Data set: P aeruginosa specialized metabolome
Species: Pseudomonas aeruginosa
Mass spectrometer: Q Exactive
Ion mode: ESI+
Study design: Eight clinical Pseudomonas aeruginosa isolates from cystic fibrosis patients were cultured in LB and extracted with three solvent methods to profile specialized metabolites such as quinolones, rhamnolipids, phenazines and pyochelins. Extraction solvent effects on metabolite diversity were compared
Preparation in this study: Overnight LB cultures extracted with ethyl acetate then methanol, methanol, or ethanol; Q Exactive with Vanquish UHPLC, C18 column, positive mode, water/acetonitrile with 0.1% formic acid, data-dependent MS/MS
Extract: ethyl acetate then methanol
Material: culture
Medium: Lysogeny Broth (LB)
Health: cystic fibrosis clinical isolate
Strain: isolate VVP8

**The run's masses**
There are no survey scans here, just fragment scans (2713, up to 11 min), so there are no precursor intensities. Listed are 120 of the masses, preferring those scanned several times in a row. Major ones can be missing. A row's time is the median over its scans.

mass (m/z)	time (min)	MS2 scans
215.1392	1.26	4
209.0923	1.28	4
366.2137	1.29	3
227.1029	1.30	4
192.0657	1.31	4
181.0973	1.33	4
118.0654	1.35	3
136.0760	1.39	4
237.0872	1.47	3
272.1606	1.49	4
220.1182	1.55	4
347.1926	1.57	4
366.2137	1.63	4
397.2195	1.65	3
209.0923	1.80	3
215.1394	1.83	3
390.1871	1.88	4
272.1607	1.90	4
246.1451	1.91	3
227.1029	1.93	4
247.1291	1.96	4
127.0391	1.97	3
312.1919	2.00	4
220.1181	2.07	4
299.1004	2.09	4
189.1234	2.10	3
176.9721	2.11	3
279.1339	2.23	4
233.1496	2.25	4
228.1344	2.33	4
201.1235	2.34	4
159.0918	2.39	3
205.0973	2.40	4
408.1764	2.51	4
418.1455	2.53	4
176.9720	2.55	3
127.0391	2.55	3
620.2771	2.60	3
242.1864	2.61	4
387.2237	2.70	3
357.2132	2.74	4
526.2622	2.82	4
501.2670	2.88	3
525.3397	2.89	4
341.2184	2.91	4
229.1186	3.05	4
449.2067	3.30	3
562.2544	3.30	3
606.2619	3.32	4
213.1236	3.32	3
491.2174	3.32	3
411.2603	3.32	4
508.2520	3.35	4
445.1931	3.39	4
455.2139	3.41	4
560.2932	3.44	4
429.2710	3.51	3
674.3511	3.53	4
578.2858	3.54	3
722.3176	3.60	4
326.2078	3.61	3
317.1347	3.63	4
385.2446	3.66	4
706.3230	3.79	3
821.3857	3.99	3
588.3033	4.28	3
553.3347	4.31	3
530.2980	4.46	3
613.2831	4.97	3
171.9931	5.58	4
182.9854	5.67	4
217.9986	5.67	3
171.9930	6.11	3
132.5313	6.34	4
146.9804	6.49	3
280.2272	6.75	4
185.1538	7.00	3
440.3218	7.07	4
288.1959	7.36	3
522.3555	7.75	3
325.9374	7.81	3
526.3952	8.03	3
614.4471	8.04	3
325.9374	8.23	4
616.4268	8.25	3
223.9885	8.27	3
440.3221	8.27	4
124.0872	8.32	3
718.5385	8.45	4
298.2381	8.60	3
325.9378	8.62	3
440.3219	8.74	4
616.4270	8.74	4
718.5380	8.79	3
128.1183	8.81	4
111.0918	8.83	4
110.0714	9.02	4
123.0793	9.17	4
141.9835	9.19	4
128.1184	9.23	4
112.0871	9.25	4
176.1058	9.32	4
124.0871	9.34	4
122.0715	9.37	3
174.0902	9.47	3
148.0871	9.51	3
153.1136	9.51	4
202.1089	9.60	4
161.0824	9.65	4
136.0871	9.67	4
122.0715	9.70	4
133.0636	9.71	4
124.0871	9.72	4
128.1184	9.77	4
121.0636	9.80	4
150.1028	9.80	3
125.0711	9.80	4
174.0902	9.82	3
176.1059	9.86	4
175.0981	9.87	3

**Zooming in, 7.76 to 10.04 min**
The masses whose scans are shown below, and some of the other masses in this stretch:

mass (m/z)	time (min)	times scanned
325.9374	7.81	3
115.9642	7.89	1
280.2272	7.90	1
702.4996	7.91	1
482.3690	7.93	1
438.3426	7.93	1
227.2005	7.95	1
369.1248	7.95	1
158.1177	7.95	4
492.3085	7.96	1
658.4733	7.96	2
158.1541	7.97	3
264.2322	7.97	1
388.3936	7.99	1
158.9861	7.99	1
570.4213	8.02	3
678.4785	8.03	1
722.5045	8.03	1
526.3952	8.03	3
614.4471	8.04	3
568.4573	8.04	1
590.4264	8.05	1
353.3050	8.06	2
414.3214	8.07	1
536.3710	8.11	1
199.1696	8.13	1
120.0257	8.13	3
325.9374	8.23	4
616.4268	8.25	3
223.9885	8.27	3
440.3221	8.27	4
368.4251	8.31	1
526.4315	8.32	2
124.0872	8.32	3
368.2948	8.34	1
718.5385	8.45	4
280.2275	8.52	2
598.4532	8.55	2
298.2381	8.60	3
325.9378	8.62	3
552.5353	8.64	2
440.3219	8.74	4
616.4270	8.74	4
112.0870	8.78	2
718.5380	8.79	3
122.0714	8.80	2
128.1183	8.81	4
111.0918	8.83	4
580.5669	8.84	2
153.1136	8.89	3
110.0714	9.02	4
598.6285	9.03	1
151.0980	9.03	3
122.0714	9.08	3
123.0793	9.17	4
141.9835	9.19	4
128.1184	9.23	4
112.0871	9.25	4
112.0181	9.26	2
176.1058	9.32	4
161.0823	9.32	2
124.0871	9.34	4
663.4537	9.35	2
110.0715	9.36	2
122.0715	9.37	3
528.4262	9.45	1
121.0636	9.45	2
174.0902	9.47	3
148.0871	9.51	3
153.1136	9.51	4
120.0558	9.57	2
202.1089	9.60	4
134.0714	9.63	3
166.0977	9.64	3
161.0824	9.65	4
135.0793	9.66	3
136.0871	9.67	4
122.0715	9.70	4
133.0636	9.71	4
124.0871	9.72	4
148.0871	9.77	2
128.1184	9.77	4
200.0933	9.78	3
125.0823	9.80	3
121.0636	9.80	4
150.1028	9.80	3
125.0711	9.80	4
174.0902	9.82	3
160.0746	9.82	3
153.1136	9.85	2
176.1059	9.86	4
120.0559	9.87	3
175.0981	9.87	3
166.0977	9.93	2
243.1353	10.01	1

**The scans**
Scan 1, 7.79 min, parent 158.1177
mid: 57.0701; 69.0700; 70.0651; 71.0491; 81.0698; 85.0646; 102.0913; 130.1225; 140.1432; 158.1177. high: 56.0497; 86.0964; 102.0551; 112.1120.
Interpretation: Ion C8H16NO2+, likely [M+H]+ of C8H15NO2; structure open. Class: Carboxylic acids and derivatives.
Assigned peaks:
- 56.0497 = C3H6N+
- 57.0701 = C4H9+
- 69.0700 = C5H9+ loss of C3H7NO2
- 70.0651 = C4H8N+ loss of C4H8O2
- 71.0491 = C4H7O+ loss of C4H9NO
- 81.0698 = C6H9+ loss of C2H7NO2
- 85.0646 = C5H9O+ loss of C3H7NO
- 86.0964 = C5H12N+ loss of C3H4O2
- 102.0551 = C4H8NO2+ loss of C4H8
- 102.0913 = C5H12NO+ loss of C3H4O
- 112.1120 = C7H14N+ loss of CH2O2
- 130.1225 = C7H16NO+ loss of CO
- 158.1177 = C8H16NO2+ (precursor)

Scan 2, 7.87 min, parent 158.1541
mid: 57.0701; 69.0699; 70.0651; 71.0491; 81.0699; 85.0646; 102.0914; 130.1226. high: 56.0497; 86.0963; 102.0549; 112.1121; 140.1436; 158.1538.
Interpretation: Ion C9H20NO+, likely [M+H]+ of C9H19NO; structure open.
Assigned peaks:
- 56.0497 = C3H6N+
- 57.0701 = C4H9+
- 69.0699 = C5H9+ loss of C4H11NO
- 70.0651 = C4H8N+ loss of C5H12O
- 71.0491 = C4H7O+ loss of C5H13N
- 81.0699 = C6H9+
- 85.0646 = C5H9O+ loss of C4H11N
- 86.0963 = C5H12N+ loss of C4H8O
- 102.0914 = C5H12NO+ loss of C4H8
- 112.1121 = C7H14N+ loss of C2H6O
- 130.1226 = C7H16NO+ loss of C2H4
- 140.1436 = C9H18N+ loss of H2O
- 158.1538 = C9H20NO+ (precursor)

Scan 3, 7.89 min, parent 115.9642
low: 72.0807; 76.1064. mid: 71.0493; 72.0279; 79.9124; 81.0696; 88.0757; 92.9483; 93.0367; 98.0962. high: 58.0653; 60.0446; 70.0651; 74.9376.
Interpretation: Formula: undetermined. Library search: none.

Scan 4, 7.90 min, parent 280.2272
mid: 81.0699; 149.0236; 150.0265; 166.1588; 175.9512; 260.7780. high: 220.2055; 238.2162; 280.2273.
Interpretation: Ion formula C17H30NO2+; adduct and structure open.
Assigned peaks:
- 81.0699 = C6H9+
- 166.1588 = C11H20N+
- 220.2055 = C15H26N+ loss of C2H4O2
- 238.2162 = C15H28NO+ loss of C2H2O
- 280.2273 = C17H30NO2+ (precursor)

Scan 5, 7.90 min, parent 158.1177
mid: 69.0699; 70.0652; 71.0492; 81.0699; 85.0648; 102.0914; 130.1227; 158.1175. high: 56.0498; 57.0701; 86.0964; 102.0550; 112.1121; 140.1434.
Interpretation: Ion C8H16NO2+, likely [M+H]+ of C8H15NO2; structure open. Class: Carboxylic acids and derivatives.
Assigned peaks:
- 56.0498 = C3H6N+
- 57.0701 = C4H9+
- 69.0699 = C5H9+ loss of C3H7NO2
- 70.0652 = C4H8N+ loss of C4H8O2
- 71.0492 = C4H7O+ loss of C4H9NO
- 81.0699 = C6H9+ loss of C2H7NO2
- 85.0648 = C5H9O+ loss of C3H7NO
- 86.0964 = C5H12N+ loss of C3H4O2
- 102.0550 = C4H8NO2+ loss of C4H8
- 102.0914 = C5H12NO+ loss of C3H4O
- 112.1121 = C7H14N+ loss of CH2O2
- 130.1227 = C7H16NO+ loss of CO
- 158.1175 = C8H16NO2+ (precursor)

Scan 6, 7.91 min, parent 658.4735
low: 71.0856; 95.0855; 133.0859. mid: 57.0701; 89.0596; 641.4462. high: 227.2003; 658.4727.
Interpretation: [M+NH4]+ of C32H64O12; a weak lead is CCCCCCCCCCCC(=O)OCCOCCOCCOCCOCCOCCOCCOCCOCCOCCO or something close to it. Class: Fatty Acyls.
Assigned peaks:
- 57.0701 = C4H9+
- 71.0856 = C5H11+
- 89.0596 = C4H9O2+
- 95.0855 = C7H11+
- 133.0859 = C6H13O3+
- 227.2003 = C14H27O2+
- 641.4462 = C32H65O12+ loss of NH3
- 658.4727 = C32H68NO12+ (precursor)

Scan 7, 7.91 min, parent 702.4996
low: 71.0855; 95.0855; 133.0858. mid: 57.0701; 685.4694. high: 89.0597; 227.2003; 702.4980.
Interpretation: Likely CCCCCCCCCCCC(=O)OCCOCCOCCOCCOCCOCCOCCOCCOCCOCCOCCO or a close isomer (C34H68O13, [M+NH4]+). Class: Fatty Acyls.
Assigned peaks:
- 57.0701 = C4H9+
- 71.0855 = C5H11+
- 89.0597 = C4H9O2+
- 133.0858 = C6H13O3+
- 227.2003 = C14H27O2+
- 702.4980 = C34H72NO13+ (precursor)

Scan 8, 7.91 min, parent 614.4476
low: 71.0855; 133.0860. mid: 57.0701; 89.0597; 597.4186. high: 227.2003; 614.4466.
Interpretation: Likely CCCCCCCCCCCC(=O)OCCOCCOCCOCCOCCOCCOCCOCCOCCO or a close isomer (C30H60O11, [M+NH4]+). Class: Fatty Acyls.
Assigned peaks:
- 57.0701 = C4H9+
- 71.0855 = C5H11+
- 89.0597 = C4H9O2+
- 227.2003 = C14H27O2+
- 597.4186 = C30H61O11+ loss of NH3
- 614.4466 = C30H64NO11+ (precursor)

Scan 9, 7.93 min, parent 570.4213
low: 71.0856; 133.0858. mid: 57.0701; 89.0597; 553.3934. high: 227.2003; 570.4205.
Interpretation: Likely CCCCCCCCCCCC(=O)OCCOCCOCCOCCOCCOCCOCCOCCO or a close isomer (C28H56O10, [M+NH4]+). Class: Fatty Acyls.
Assigned peaks:
- 57.0701 = C4H9+
- 71.0856 = C5H11+
- 89.0597 = C4H9O2+
- 227.2003 = C14H27O2+
- 553.3934 = C28H57O10+ loss of NH3
- 570.4205 = C28H60NO10+ (precursor)

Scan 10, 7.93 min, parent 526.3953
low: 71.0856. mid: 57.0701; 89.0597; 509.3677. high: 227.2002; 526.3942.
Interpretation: Likely CCCCCCCCCCCC(=O)OCCOCCOCCOCCOCCOCCOCCO or a close isomer (C26H52O9, [M+NH4]+). Class: Fatty Acyls.
Assigned peaks:
- 57.0701 = C4H9+
- 71.0856 = C5H11+
- 89.0597 = C4H9O2+
- 227.2002 = C14H27O2+
- 509.3677 = C26H53O9+ loss of NH3
- 526.3942 = C26H56NO9+ (precursor)

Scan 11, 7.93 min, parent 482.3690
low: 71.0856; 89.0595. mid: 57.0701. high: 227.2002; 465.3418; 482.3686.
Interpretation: [M+NH4]+ of C24H48O8; a weak lead is CCCCCCCCCCCC(=O)OCCOCCOCCOCCOCCOCCO or something close to it. Class: Fatty Acyls.
Assigned peaks:
- 57.0701 = C4H9+
- 71.0856 = C5H11+
- 89.0595 = C4H9O2+
- 227.2002 = C14H27O2+
- 465.3418 = C24H49O8+ loss of NH3
- 482.3686 = C24H52NO8+ (precursor)

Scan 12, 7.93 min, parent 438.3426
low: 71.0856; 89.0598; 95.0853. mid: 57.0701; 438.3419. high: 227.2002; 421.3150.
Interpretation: Likely CCCCCCCCCCCC(=O)OCCOCCOCCOCCOCCO or a close isomer (C22H44O7, [M+NH4]+). Class: Fatty Acyls.
Assigned peaks:
- 57.0701 = C4H9+
- 227.2002 = C14H27O2+
- 421.3150 = C22H45O7+ loss of NH3
- 438.3419 = C22H48NO7+ (precursor)

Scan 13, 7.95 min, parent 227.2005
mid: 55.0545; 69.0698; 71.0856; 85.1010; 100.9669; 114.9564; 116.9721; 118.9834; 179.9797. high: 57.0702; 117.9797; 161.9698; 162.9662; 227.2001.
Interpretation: Ion formula C14H27O2+; adduct and structure open. Possibly formed in the source.

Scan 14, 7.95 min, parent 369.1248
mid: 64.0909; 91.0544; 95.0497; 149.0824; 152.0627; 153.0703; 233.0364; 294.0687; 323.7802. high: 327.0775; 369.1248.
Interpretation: [M+H]+ of C21H21O4P; a weak lead is diphenyl (4-propan-2-ylphenyl) phosphate, CC(C)c1ccc(OP(=O)(Oc2ccccc2)Oc2ccccc2)cc1 or something close to it. Class: Organic phosphoric acids and derivatives.
Assigned peaks:
- 91.0544 = C7H7+
- 95.0497 = C6H7O+
- 152.0627 = C12H8+•
- 153.0703 = C12H9+
- 233.0364 = C12H10O3P+
- 327.0775 = C18H16O4P+ loss of C3H6
- 369.1248 = C21H22O4P+ (precursor)

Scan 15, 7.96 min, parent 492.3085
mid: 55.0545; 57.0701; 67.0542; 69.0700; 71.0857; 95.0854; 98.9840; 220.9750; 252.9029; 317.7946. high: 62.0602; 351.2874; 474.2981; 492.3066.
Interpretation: Lipid: LPE 19:2 (C24H46NO7P, [M+H]+).
Assigned peaks:
- 55.0545 = C4H7+
- 57.0701 = C4H9+
- 62.0602 = C2H8NO+
- 67.0542 = C5H7+
- 69.0700 = C5H9+
- 71.0857 = C5H11+
- 95.0854 = C7H11+
- 98.9840 = H4O4P+
- 474.2981 = C24H45NO6P+ loss of H2O
- 492.3066 = C24H47NO7P+ (precursor)

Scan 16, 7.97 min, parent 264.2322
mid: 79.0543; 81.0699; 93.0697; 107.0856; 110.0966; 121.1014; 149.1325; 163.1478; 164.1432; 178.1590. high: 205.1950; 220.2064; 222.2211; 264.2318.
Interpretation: Ion formula C17H30NO+; adduct and structure open.
Assigned peaks:
- 79.0543 = C6H7+
- 81.0699 = C6H9+
- 93.0697 = C7H9+
- 107.0856 = C8H11+
- 110.0966 = C7H12N+
- 121.1014 = C9H13+
- 149.1325 = C11H17+
- 163.1478 = C12H19+
- 164.1432 = C11H18N+
- 178.1590 = C12H20N+ loss of C5H10O
- 205.1950 = C15H25+ loss of C2H5NO
- 220.2064 = C15H26N+ loss of C2H4O
- 222.2211 = C15H28N+ loss of C2H2O
- 264.2318 = C17H30NO+ (precursor)

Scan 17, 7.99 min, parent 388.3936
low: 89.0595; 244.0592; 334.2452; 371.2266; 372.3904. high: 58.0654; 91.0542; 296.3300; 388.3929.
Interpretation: [M]+ of C27H50N: N-Benzyldimethylstearyl ammonium, CCCCCCCCCCCCCCCCCC[N+](C)(C)Cc1ccccc1, or an isomer much like it. Class: Benzene and substituted derivatives.
Assigned peaks:
- 58.0654 = C3H8N+
- 91.0542 = C7H7+
- 296.3300 = C20H42N+ loss of C7H8
- 388.3929 = C27H50N+ (precursor)

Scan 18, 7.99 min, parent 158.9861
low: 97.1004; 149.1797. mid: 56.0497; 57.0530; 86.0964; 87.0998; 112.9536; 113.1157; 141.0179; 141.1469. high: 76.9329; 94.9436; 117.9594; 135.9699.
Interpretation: Likely inorganic or metal-containing ion.

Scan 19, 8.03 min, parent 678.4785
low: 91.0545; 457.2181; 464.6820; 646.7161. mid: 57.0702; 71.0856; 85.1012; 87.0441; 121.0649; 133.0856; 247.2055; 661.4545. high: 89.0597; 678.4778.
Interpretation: Ion C35H68NO11+, likely [M+NH4]+ of C35H64O11; structure open. Class: Phenol ethers.
Assigned peaks:
- 57.0702 = C4H9+
- 71.0856 = C5H11+
- 85.1012 = C6H13+
- 87.0441 = C4H7O2+
- 89.0597 = C4H9O2+
- 91.0545 = C7H7+
- 121.0649 = C8H9O+
- 133.0856 = C6H13O3+
- 247.2055 = C17H27O+
- 678.4778 = C35H68NO11+ (precursor)
Chance of each structure for C35H64O11 [M+NH4]+:
- CCCCCCCCCc1ccc(OCCOCCOCCOCCOCCOCCOCCOCCOCCOCCO)cc1 (29%)
- CCCCCCC(C)(C)c1ccc(OCCOCCOCCOCCOCCOCCOCCOCCOCCOCCO)cc1 (14%)
- CC(C)C(C)CC(C)(C)c1ccc(OCCOCCOCCOCCOCCOCCOCCOCCOCCOCCO)cc1 (6%)
- CC(C)CCCCCCc1ccc(OCCOCCOCCOCCOCCOCCOCCOCCOCCOCCO)cc1 (3%)
- other (48%)

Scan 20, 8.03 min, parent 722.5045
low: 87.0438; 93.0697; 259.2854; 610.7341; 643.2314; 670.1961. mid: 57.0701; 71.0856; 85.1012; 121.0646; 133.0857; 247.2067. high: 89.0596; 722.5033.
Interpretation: [M+NH4]+ of C37H68O12; best candidate, uncertain: CCCCCCCCCc1ccc(OCCOCCOCCOCCOCCOCCOCCOCCOCCOCCOCCO)cc1. Class: Phenol ethers.
Assigned peaks:
- 57.0701 = C4H9+
- 71.0856 = C5H11+
- 85.1012 = C6H13+
- 87.0438 = C4H7O2+
- 89.0596 = C4H9O2+
- 93.0697 = C7H9+
- 121.0646 = C8H9O+
- 133.0857 = C6H13O3+
- 722.5033 = C37H72NO12+ (precursor)
Chance of each structure for C37H68O12 [M+NH4]+:
- CCCCCCCCCc1ccc(OCCOCCOCCOCCOCCOCCOCCOCCOCCOCCOCCO)cc1 (64%)
- other (36%)

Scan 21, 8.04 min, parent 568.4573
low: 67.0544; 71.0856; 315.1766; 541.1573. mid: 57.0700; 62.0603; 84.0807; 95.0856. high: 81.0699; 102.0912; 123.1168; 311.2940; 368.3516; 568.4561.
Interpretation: Ion formula C33H62NO6+; adduct and structure open. Class: Fatty Acyls.
Assigned peaks:
- 57.0700 = C4H9+
- 62.0603 = C2H8NO+
- 67.0544 = C5H7+
- 71.0856 = C5H11+
- 81.0699 = C6H9+
- 84.0807 = C5H10N+
- 95.0856 = C7H11+
- 102.0912 = C5H12NO+
- 123.1168 = C9H15+
- 311.2940 = C20H39O2+
- 368.3516 = C23H46NO2+
- 568.4561 = C33H62NO6+ (precursor)

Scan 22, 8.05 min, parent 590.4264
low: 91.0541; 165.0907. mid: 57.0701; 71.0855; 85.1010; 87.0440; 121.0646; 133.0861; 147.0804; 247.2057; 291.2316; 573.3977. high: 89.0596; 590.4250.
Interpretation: [M+NH4]+ of C31H56O9; a weak lead is CCCCCCCCCc1ccc(OCCOCCOCCOCCOCCOCCOCCOCCO)cc1 or something close to it. Class: Phenol ethers.
Assigned peaks:
- 57.0701 = C4H9+
- 71.0855 = C5H11+
- 85.1010 = C6H13+
- 87.0440 = C4H7O2+
- 91.0541 = C7H7+
- 121.0646 = C8H9O+
- 147.0804 = C10H11O+
- 165.0907 = C10H13O2+
- 247.2057 = C17H27O+
- 291.2316 = C19H31O2+
- 573.3977 = C31H57O9+ loss of NH3
- 590.4250 = C31H60NO9+ (precursor)
Chance of each structure for C31H56O9 [M+NH4]+:
- CCCCCCCCCc1ccc(OCCOCCOCCOCCOCCOCCOCCOCCO)cc1 (42%)
- CCCCCCC(C)(C)c1ccc(OCCOCCOCCOCCOCCOCCOCCOCCO)cc1 (7%)
- CCC(C)CCC(CC)c1ccc(OCCOCCOCCOCCOCCOCCOCCOCCO)cc1 (3%)
- other (48%)

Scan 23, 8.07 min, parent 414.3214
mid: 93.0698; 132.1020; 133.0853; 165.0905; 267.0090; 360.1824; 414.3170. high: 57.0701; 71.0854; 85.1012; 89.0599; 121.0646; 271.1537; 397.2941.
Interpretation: Ion formula C23H44NO5+; adduct and structure open.
Assigned peaks:
- 57.0701 = C4H9+
- 71.0854 = C5H11+
- 85.1012 = C6H13+
- 93.0698 = C7H9+
- 121.0646 = C8H9O+
- 165.0905 = C10H13O2+
- 271.1537 = C14H23O5+
- 397.2941 = C23H41O5+ loss of NH3
- 414.3170 = C23H44NO5+ (precursor)

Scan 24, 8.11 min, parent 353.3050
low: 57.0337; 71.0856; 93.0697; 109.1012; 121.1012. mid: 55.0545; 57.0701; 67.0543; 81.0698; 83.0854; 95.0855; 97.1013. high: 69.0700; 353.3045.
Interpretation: Ion formula C22H41O3+; adduct and structure open. Class: Glycerolipids.
Assigned peaks:
- 55.0545 = C4H7+
- 57.0337 = C3H5O+
- 57.0701 = C4H9+
- 67.0543 = C5H7+
- 69.0700 = C5H9+
- 71.0856 = C5H11+
- 81.0698 = C6H9+
- 83.0854 = C6H11+
- 93.0697 = C7H9+
- 95.0855 = C7H11+
- 97.1013 = C7H13+
- 109.1012 = C8H13+
- 121.1012 = C9H13+
- 353.3045 = C22H41O3+ (precursor)

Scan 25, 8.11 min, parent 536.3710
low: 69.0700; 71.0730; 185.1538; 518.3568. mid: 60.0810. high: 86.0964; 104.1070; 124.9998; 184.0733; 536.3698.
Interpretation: [M+H]+ of LPC 19:1, C27H54NO7P (rule-based lipid annotation).
Assigned peaks:
- 60.0810 = C3H10N+
- 86.0964 = C5H12N+
- 104.1070 = C5H14NO+
- 124.9998 = C2H6O4P+
- 184.0733 = C5H15NO4P+
- 185.1538 = C11H21O2+
- 536.3698 = C27H55NO7P+ (precursor)

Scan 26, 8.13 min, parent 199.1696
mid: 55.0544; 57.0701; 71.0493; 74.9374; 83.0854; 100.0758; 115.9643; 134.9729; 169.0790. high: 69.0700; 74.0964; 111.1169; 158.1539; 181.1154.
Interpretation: Ion C12H23O2+, likely [M+H]+ of C12H22O2; structure open.
Assigned peaks:
- 55.0544 = C4H7+
- 57.0701 = C4H9+
- 69.0700 = C5H9+
- 71.0493 = C4H7O+
- 83.0854 = C6H11+
- 111.1169 = C8H15+ loss of C4H8O2

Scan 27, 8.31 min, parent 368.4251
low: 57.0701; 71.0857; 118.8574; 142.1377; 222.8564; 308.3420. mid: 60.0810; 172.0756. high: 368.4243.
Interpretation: Ion formula C25H54N+; adduct and structure open. Class: Organonitrogen compounds.
Assigned peaks:
- 57.0701 = C4H9+
- 60.0810 = C3H10N+
- 71.0857 = C5H11+
- 368.4243 = C25H54N+ (precursor)
Chance of each structure for C25H54N [M]+:
- docosyl(trimethyl)azanium, CCCCCCCCCCCCCCCCCCCCCC[N+](C)(C)C (20%)
- methyltrioctylammonium, CCCCCCCC[N+](C)(CCCCCCCC)CCCCCCCC (9%)
- other (71%)

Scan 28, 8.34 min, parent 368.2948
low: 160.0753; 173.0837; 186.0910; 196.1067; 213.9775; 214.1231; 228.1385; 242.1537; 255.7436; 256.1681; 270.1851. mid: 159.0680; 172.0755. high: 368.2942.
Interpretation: Ion C25H38NO+, likely [M+H]+ of C25H37NO; structure open. Class: Quinolines and derivatives.
Assigned peaks:
- 159.0680 = C10H9NO+•
- 172.0755 = C11H10NO+
- 173.0837 = C11H11NO+•
- 186.0910 = C12H12NO+
- 228.1385 = C15H18NO+
- 242.1537 = C16H20NO+
- 270.1851 = C18H24NO+ loss of C7H14
- 368.2942 = C25H38NO+ (precursor)
Chance of each structure for C25H37NO [M+H]+:
- CCCCCC=CCCCCCCCCCc1cc(=O)c2ccccc2[nH]1 (in silico) (13%)
- other (87%)

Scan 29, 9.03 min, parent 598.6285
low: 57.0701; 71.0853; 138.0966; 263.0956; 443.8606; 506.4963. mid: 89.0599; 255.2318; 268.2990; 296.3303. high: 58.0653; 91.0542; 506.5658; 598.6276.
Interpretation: Ion C42H80N+, likely [M]+ of C42H80N; structure open. Class: Benzene and substituted derivatives.
Assigned peaks:
- 57.0701 = C4H9+
- 58.0653 = C3H8N+
- 71.0853 = C5H11+
- 91.0542 = C7H7+
- 268.2990 = C18H38N+
- 296.3303 = C20H42N+
- 506.5658 = C35H72N+ loss of C7H8
- 598.6276 = C42H80N+ (precursor)
Chance of each structure for C42H80N [M]+:
- CCCCCCCCCCCCCCCCCC[N+](C)(CCCCCCCCCCCCCCCC)Cc1ccccc1 (in silico) (19%)
- benzyl-di(heptadecyl)-methylazanium, CCCCCCCCCCCCCCCCC[N+](C)(CCCCCCCCCCCCCCCCC)Cc1ccccc1 (7%)
- other (74%)

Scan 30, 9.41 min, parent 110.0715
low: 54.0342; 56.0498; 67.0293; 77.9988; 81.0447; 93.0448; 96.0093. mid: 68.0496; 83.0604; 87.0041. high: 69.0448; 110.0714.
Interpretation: Ion formula C5H8N3+; adduct and structure open.
Assigned peaks:
- 54.0342 = C3H4N+ loss of C2H4N2
- 56.0498 = C3H6N+ loss of C2H2N2
- 67.0293 = C3H3N2+ loss of C2H5N
- 68.0496 = C4H6N+ loss of CH2N2
- 69.0448 = C3H5N2+ loss of C2H3N
- 81.0447 = C4H5N2+ loss of CH3N
- 83.0604 = C4H7N2+ loss of HCN
- 93.0448 = C5H5N2+ loss of NH3
- 110.0714 = C5H8N3+ (precursor)

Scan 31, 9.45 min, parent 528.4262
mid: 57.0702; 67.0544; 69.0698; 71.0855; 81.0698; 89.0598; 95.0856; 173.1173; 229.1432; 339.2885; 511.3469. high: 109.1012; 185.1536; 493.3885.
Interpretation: Ion formula C30H58NO6+; adduct and structure open.
Assigned peaks:
- 57.0702 = C4H9+
- 67.0544 = C5H7+
- 69.0698 = C5H9+
- 71.0855 = C5H11+
- 81.0698 = C6H9+
- 95.0856 = C7H11+
- 109.1012 = C8H13+
- 173.1173 = C9H17O3+
- 185.1536 = C11H21O2+
- 229.1432 = C12H21O4+
- 339.2885 = C21H39O3+
- 493.3885 = C30H53O5+ loss of H2O + NH3

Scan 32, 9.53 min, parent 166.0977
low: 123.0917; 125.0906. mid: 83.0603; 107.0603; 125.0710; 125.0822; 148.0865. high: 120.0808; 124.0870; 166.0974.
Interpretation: Ion formula C8H12N3O+; adduct and structure open.
Assigned peaks:
- 83.0603 = C4H7N2+ loss of C4H5NO
- 107.0603 = C6H7N2+ loss of C2H5NO
- 124.0870 = C6H10N3+ loss of C2H2O
- 125.0710 = C6H9N2O+ loss of C2H3N
- 148.0865 = C8H10N3+ loss of H2O
- 166.0974 = C8H12N3O+ (precursor)

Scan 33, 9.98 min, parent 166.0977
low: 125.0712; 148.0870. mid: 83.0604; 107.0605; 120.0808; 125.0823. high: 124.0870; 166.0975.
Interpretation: Ion C8H12N3O+, likely [M+H]+ of C8H11N3O; structure open.
Assigned peaks:
- 83.0604 = C4H7N2+ loss of C4H5NO
- 107.0605 = C6H7N2+ loss of C2H5NO
- 124.0870 = C6H10N3+ loss of C2H2O
- 125.0712 = C6H9N2O+ loss of C2H3N
- 148.0870 = C8H10N3+ loss of H2O
- 166.0975 = C8H12N3O+ (precursor)
Chance of each structure for C8H11N3O [M+H]+:
- N-(2,5-dimethylpyrimidin-4-yl)acetamide, CC(=O)Nc1nc(C)ncc1C (in silico) (7%)
- CC(=O)Nc1cnc(C)nc1C (in silico) (4%)
- other (89%)

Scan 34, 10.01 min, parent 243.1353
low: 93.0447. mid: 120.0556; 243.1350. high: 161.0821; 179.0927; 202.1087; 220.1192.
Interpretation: Ion formula C12H15N6+; adduct and structure open. This ion alone may not settle the call.
Assigned peaks:
- 120.0556 = C6H6N3+
- 161.0821 = C8H9N4+ loss of C4H6N2
- 202.1087 = C10H12N5+ loss of C2H3N
- 243.1350 = C12H15N6+ (precursor)

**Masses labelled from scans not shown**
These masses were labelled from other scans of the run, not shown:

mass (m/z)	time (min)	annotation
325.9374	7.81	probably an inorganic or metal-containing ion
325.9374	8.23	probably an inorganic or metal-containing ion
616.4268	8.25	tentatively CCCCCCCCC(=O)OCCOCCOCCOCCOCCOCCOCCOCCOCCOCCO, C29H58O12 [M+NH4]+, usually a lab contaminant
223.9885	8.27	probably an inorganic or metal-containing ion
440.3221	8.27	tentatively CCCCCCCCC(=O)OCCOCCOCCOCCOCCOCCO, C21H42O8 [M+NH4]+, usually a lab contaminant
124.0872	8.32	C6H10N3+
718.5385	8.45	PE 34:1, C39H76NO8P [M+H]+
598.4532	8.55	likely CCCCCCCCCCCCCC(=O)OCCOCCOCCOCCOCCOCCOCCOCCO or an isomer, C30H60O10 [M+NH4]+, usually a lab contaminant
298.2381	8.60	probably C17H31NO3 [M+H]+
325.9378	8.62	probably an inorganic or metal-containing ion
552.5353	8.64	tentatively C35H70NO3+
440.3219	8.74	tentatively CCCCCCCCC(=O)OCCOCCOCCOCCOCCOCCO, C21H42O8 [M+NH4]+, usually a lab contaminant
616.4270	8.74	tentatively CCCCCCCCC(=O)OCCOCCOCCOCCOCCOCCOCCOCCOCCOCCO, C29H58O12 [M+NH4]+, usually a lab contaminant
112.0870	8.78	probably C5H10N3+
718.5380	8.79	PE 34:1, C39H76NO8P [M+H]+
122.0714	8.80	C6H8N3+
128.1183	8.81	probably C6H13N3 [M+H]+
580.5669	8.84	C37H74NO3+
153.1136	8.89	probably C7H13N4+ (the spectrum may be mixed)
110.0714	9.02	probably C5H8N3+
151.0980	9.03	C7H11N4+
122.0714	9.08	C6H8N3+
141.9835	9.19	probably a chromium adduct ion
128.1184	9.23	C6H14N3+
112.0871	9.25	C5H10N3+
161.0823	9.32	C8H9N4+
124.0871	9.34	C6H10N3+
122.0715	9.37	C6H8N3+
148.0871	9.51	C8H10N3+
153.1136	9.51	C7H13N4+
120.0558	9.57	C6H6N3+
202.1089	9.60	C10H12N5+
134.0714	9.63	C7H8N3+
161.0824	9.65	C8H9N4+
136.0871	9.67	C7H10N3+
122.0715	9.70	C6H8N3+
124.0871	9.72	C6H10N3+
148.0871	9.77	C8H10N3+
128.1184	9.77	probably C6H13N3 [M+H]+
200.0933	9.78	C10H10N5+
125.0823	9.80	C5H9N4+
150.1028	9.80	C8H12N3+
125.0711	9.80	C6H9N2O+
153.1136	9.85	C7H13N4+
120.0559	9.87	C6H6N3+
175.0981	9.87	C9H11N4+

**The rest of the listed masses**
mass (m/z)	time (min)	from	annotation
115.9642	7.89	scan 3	no label
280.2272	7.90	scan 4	C17H30NO2+
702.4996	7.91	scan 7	likely CCCCCCCCCCCC(=O)OCCOCCOCCOCCOCCOCCOCCOCCOCCOCCOCCO or an isomer, C34H68O13 [M+NH4]+, usually a lab contaminant
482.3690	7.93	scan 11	tentatively CCCCCCCCCCCC(=O)OCCOCCOCCOCCOCCOCCO or an isomer, C24H48O8 [M+NH4]+, usually a lab contaminant
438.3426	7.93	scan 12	likely CCCCCCCCCCCC(=O)OCCOCCOCCOCCOCCO or an isomer, C22H44O7 [M+NH4]+, usually a lab contaminant
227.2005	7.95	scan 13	probably C14H27O2+
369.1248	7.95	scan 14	tentatively diphenyl (4-propan-2-ylphenyl) phosphate or an isomer, C21H21O4P [M+H]+, usually a lab contaminant
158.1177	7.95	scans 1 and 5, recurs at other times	probably C8H15NO2 [M+H]+ (perhaps background, or a peak's tail)
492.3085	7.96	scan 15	LPE 19:2, C24H46NO7P [M+H]+
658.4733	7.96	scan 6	tentatively CCCCCCCCCCCC(=O)OCCOCCOCCOCCOCCOCCOCCOCCOCCOCCO or an isomer, C32H64O12 [M+NH4]+, usually a lab contaminant
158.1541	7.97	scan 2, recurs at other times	probably C9H19NO [M+H]+ (perhaps background, or a peak's tail)
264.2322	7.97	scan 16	C17H30NO+
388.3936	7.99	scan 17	N-Benzyldimethylstearyl ammonium or an isomer, C27H50N [M]+, usually a lab contaminant
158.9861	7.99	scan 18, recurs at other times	probably an inorganic or metal-containing ion (perhaps background, or a peak's tail)
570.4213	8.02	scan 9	likely CCCCCCCCCCCC(=O)OCCOCCOCCOCCOCCOCCOCCOCCO or an isomer, C28H56O10 [M+NH4]+, usually a lab contaminant
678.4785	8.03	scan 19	probably C35H64O11 [M+NH4]+, in a PEG-type series, so probably a contaminant
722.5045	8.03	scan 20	tentatively CCCCCCCCCc1ccc(OCCOCCOCCOCCOCCOCCOCCOCCOCCOCCOCCO)cc1, C37H68O12 [M+NH4]+, usually a lab contaminant
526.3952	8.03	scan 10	likely CCCCCCCCCCCC(=O)OCCOCCOCCOCCOCCOCCOCCO or an isomer, C26H52O9 [M+NH4]+, usually a lab contaminant
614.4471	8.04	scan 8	likely CCCCCCCCCCCC(=O)OCCOCCOCCOCCOCCOCCOCCOCCOCCO or an isomer, C30H60O11 [M+NH4]+, usually a lab contaminant
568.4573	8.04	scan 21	C33H62NO6+
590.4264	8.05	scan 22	tentatively CCCCCCCCCc1ccc(OCCOCCOCCOCCOCCOCCOCCOCCO)cc1 or an isomer, C31H56O9 [M+NH4]+, usually a lab contaminant
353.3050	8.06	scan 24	C22H41O3+
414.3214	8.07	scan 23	C23H44NO5+, in a PEG-type series, so probably a contaminant
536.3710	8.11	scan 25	LPC 19:1, C27H54NO7P [M+H]+
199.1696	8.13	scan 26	probably C12H22O2 [M+H]+
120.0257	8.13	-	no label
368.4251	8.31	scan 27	C25H54N+
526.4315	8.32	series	probably a PEG-type polymer or detergent, one of a series 44.026 Da apart in neutral mass
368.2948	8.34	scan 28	probably C25H37NO [M+H]+
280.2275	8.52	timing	probably [M+H-H2O]+ of the molecule that gives 298.2381 (C17H31NO3)
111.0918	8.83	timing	probably [M+H-NH3]+ of the molecule that gives 128.1183 (C6H13N3)
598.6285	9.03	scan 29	probably C42H80N [M]+
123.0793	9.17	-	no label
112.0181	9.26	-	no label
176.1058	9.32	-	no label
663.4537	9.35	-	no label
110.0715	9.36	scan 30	C5H8N3+
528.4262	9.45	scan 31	C30H58NO6+
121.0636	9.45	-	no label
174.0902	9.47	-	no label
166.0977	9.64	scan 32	C8H12N3O+
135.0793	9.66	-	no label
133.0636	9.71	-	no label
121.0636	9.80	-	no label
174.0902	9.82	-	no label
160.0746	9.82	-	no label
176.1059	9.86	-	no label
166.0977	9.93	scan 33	probably C8H11N3O [M+H]+
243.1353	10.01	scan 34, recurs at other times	probably C12H15N6+ (perhaps background, or a peak's tail)

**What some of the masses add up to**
- At 8.60 min, 2 masses probably come from one molecule, C17H31NO3: 298.2381 [M+H]+ and 280.2275 [M+H-H2O]+.
- At 8.81 min, 2 masses probably come from one molecule, C6H13N3: 128.1183 [M+H]+ and 111.0918 [M+H-NH3]+.